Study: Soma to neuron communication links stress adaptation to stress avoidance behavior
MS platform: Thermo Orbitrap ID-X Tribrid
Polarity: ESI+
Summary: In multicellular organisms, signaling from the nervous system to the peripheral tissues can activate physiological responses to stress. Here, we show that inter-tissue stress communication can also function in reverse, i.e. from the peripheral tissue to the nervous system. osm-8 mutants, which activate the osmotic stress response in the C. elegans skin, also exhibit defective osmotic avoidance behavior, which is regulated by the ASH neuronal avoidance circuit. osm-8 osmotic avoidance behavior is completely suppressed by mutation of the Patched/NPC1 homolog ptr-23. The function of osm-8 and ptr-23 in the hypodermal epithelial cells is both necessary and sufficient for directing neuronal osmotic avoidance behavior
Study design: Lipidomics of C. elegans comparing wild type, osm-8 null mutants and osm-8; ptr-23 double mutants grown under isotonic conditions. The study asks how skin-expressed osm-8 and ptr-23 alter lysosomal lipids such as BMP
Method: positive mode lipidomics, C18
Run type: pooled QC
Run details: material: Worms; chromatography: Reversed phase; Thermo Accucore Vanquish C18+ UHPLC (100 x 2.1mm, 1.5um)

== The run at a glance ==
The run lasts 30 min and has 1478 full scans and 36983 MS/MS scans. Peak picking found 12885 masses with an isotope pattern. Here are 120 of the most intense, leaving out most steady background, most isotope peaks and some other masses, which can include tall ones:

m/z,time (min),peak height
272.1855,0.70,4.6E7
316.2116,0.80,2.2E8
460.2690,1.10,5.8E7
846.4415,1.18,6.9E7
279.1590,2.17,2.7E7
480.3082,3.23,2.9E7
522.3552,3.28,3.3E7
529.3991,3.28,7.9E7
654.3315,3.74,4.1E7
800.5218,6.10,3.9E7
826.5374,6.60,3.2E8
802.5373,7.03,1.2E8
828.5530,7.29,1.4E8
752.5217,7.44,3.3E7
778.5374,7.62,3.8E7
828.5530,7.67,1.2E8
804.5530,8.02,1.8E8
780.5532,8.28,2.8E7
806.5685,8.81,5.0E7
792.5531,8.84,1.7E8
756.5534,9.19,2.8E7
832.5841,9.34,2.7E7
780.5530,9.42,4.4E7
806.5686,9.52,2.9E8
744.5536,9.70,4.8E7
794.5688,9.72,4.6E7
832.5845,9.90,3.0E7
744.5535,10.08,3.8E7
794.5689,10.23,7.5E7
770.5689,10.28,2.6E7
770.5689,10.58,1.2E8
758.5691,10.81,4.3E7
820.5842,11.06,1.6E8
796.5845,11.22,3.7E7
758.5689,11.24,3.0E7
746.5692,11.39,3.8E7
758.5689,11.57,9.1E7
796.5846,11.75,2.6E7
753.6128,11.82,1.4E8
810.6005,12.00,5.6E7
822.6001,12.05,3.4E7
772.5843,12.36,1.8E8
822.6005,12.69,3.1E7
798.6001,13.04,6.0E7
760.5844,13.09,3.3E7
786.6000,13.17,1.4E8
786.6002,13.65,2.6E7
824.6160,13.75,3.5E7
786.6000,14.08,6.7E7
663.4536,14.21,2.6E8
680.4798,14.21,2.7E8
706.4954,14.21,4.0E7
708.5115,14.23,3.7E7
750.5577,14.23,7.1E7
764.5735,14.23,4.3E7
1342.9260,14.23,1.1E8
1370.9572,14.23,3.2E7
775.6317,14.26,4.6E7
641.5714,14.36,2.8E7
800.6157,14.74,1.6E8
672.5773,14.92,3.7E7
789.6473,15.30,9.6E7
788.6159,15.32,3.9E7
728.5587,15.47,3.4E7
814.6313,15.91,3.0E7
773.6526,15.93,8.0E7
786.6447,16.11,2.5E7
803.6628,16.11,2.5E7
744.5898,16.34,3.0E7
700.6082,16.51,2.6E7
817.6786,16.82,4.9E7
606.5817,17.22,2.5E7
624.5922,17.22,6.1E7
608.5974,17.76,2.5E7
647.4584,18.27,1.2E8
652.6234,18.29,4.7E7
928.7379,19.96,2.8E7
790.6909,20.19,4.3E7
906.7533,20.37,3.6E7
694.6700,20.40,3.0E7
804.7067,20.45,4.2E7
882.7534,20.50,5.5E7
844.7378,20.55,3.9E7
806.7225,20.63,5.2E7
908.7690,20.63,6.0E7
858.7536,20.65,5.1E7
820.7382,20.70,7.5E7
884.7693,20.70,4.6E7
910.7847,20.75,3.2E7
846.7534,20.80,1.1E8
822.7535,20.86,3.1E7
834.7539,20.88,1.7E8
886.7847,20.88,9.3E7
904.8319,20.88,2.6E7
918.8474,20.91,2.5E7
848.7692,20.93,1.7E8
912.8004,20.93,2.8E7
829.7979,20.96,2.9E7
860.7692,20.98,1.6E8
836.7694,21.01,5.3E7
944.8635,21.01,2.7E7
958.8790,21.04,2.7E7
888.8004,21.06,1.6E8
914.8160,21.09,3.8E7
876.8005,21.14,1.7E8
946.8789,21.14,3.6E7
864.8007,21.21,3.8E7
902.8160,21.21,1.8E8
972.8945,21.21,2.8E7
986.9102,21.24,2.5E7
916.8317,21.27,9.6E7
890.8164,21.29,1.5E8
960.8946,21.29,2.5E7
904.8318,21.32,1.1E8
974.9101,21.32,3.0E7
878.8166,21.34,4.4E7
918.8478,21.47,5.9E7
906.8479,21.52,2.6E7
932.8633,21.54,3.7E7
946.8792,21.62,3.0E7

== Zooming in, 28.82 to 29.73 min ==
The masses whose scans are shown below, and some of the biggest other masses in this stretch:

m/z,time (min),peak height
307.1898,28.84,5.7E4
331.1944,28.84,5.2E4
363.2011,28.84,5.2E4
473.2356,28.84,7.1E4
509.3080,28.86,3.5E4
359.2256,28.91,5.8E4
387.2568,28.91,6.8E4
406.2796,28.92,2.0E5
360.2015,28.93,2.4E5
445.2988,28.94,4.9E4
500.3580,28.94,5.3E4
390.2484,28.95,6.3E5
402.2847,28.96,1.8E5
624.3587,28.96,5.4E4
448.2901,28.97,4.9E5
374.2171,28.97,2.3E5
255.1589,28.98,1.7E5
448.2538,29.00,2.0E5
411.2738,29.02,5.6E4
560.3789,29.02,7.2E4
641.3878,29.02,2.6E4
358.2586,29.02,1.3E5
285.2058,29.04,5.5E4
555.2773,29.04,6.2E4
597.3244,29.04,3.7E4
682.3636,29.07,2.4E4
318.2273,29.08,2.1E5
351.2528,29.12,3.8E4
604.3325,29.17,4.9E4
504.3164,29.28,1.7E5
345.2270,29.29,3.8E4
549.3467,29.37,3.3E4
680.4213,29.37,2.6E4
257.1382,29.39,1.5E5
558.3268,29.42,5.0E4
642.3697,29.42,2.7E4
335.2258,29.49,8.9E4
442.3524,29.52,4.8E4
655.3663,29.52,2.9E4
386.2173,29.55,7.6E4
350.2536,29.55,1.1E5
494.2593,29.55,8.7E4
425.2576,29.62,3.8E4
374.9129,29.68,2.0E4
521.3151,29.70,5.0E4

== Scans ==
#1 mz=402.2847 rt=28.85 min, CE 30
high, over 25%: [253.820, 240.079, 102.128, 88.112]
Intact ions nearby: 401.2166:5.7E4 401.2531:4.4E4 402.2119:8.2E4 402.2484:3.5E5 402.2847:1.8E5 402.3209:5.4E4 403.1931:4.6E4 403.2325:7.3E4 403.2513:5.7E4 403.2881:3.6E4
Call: Fragment formulas: 102.128 C6H16N+, 88.112 C5H14N+. Ion formula probably C21H40NO6+. Estimated probability 0.68. The spectrum may be mixed.

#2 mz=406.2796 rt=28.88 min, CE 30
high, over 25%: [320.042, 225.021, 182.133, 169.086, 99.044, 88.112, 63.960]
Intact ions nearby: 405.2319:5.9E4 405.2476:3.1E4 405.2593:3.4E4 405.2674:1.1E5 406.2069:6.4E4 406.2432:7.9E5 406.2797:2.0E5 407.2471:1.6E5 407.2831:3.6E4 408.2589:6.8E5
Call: Ion formula probably C20H40NO7+. A better scan would help confirm this. Estimated probability 0.87. The spectrum may be mixed.

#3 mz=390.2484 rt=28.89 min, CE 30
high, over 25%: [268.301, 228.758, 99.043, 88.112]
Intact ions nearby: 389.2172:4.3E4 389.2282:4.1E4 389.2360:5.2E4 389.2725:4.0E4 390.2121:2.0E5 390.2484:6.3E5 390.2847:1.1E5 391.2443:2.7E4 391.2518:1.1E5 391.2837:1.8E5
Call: Ion formula probably C19H36NO7+. A better scan would help confirm this. Estimated probability 0.87.

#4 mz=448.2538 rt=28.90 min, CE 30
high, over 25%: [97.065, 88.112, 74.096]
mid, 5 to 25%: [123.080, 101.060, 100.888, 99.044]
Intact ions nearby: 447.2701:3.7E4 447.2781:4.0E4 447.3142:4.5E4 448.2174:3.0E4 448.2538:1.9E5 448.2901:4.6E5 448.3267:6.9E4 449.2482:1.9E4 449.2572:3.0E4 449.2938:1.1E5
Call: Small ions: 101.060 C5H9O2+, 99.044 C5H7O2+, 97.065 C6H9O+, 88.112 C5H14N+, 74.096 C4H12N+. No confident formula. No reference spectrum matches. The spectrum may be mixed.

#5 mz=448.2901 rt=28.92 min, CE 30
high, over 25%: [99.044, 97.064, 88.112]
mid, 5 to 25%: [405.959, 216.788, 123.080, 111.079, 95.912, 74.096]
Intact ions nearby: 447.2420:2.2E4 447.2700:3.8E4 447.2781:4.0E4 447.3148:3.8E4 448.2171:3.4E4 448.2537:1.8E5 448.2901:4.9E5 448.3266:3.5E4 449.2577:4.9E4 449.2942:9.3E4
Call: Ion formula probably C22H42NO8+. Estimated probability 0.51.

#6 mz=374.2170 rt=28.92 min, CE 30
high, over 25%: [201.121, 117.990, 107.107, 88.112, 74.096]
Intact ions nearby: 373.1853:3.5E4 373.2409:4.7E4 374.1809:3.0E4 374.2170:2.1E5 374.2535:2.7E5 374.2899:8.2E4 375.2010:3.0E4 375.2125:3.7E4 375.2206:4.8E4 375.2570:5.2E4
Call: Ion formula probably C18H32NO7+. A better scan would help confirm this. Estimated probability 0.83. The spectrum may be mixed.

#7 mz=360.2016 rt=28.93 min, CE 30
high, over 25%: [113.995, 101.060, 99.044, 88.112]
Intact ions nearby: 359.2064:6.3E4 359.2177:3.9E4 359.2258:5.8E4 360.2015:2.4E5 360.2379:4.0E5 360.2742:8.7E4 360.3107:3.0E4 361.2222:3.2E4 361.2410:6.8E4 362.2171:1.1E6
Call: Ion formula probably C17H30NO7+. A better scan would help confirm this. Estimated probability 0.69. The spectrum may be mixed.

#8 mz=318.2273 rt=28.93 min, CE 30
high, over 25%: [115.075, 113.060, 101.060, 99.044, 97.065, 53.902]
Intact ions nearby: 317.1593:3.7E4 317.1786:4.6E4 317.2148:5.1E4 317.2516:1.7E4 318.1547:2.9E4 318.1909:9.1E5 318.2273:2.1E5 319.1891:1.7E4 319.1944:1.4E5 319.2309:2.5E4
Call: Assigned product ions: 115.075 C6H11O2+, 113.060 C6H9O2+, 99.044 C5H7O2+, 97.065 C6H9O+. Ion formula probably C16H32NO5+. Estimated probability 0.83. The spectrum may be mixed.

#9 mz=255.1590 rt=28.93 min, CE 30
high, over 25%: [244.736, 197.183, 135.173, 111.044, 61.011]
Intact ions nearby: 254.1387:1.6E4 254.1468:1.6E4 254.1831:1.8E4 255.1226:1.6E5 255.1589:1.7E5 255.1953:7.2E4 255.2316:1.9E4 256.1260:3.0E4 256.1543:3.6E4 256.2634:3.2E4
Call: Ion formula probably C14H23O4+. A better scan would help confirm this. Some main peaks are unassigned, so the spectrum may be mixed. The spectrum may be mixed.

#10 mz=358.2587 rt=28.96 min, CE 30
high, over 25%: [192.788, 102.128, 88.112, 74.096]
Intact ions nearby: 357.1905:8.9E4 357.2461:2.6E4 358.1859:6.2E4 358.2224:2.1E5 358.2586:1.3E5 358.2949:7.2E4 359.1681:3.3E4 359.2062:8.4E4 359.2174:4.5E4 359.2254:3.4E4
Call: Assigned ions: 102.128 C6H16N+, 88.112 C5H14N+, 74.096 C4H12N+. Composition C19H36NO5+; not identified further. Estimated probability 0.90.

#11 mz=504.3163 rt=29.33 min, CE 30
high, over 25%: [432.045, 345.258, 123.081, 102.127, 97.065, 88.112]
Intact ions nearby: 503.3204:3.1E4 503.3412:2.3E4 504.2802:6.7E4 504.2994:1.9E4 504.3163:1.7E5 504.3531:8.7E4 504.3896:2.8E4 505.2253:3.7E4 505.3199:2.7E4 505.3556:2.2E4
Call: Peaks explained: 102.127 C6H16N+, 88.112 C5H14N+. Ion formula probably C25H46NO9+. Estimated probability 0.61. The spectrum may be mixed.
Ranked candidates for C25H45NO9 [M+H]+: Pederin, C=C1CC(OC)(C(O)C(=O)NC(OC)C2CC(O)C(C)(C)C(CC(COC)OC)O2)OC(C)C1C, p=20% | none of these, p=80%

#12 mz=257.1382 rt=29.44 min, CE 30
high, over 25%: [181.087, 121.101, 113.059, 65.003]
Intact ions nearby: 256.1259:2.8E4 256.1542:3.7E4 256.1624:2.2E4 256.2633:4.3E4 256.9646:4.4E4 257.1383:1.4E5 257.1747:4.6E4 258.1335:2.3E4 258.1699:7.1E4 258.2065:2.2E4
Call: Composition C13H21O5+; not identified further. Another ion of the same compound would help confirm this. Estimated probability 0.95.

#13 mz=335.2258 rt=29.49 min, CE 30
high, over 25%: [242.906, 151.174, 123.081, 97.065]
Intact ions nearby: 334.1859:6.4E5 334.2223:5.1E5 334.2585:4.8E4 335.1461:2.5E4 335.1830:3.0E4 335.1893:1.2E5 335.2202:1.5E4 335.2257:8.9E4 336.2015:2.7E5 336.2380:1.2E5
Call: C16H32NO6+; most likely C16H28O6 as [M+NH4]+. No structure assigned. What was isolated is the M+1 isotope of that ion. Estimated probability 0.88. The spectrum may be mixed.

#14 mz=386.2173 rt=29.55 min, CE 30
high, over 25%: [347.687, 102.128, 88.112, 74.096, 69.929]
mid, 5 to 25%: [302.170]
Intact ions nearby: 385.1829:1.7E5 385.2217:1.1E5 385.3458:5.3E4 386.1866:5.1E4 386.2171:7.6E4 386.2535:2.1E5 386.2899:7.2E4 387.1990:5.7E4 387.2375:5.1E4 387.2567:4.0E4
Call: Small ions: 88.112 C5H14N+, 74.096 C4H12N+. No confident formula. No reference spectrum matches. The spectrum may be mixed.

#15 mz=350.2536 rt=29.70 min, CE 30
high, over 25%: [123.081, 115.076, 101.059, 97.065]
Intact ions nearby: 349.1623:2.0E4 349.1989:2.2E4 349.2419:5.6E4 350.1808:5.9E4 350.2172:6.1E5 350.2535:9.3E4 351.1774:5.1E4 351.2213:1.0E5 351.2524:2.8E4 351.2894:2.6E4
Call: Assigned ions: 115.076 C6H11O2+, 101.059 C5H9O2+, 97.065 C6H9O+. Composition C17H36NO6+; not identified further. Estimated probability 0.94.

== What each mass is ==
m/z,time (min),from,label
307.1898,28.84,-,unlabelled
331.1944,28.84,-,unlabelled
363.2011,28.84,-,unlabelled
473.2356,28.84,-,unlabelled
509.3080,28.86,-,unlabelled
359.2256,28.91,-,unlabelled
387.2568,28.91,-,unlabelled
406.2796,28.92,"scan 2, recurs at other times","tentatively C20H40NO7+ (the spectrum may be mixed) (perhaps background, or a peak's tail)"
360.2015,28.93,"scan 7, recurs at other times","tentatively C17H30NO7+ (the spectrum may be mixed) (perhaps background, or a peak's tail)"
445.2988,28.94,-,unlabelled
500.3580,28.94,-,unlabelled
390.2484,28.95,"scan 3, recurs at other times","tentatively C19H36NO7+ (perhaps background, or a peak's tail)"
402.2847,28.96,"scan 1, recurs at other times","tentatively C21H40NO6+ (the spectrum may be mixed) (perhaps background, or a peak's tail)"
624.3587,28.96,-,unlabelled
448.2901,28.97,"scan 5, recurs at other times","tentatively C22H42NO8+ (perhaps background, or a peak's tail)"
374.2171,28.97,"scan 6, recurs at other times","tentatively C18H32NO7+ (the spectrum may be mixed) (perhaps background, or a peak's tail)"
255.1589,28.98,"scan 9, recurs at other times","tentatively C14H23O4+ (the spectrum may be mixed) (perhaps background, or a peak's tail)"
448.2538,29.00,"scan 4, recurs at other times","unlabelled (perhaps background, or a peak's tail)"
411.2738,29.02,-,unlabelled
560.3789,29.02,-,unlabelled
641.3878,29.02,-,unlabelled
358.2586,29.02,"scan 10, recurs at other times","C19H36NO5+ (perhaps background, or a peak's tail)"
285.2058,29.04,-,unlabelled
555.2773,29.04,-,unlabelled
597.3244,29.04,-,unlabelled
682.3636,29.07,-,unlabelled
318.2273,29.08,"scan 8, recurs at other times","tentatively C16H32NO5+ (the spectrum may be mixed) (perhaps background, or a peak's tail)"
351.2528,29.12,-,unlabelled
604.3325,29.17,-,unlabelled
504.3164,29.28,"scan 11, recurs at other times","tentatively C25H46NO9+ (the spectrum may be mixed) (perhaps background, or a peak's tail)"
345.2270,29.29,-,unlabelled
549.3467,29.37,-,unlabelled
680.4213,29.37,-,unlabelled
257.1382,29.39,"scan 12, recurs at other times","probably C13H21O5+ (perhaps background, or a peak's tail)"
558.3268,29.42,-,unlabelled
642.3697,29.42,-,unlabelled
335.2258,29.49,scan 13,perhaps an isotope peak of C16H32NO6+
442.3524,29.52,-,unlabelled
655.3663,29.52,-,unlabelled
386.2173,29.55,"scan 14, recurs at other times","unlabelled (perhaps background, or a peak's tail)"
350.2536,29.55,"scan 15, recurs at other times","C17H36NO6+ (perhaps background, or a peak's tail)"
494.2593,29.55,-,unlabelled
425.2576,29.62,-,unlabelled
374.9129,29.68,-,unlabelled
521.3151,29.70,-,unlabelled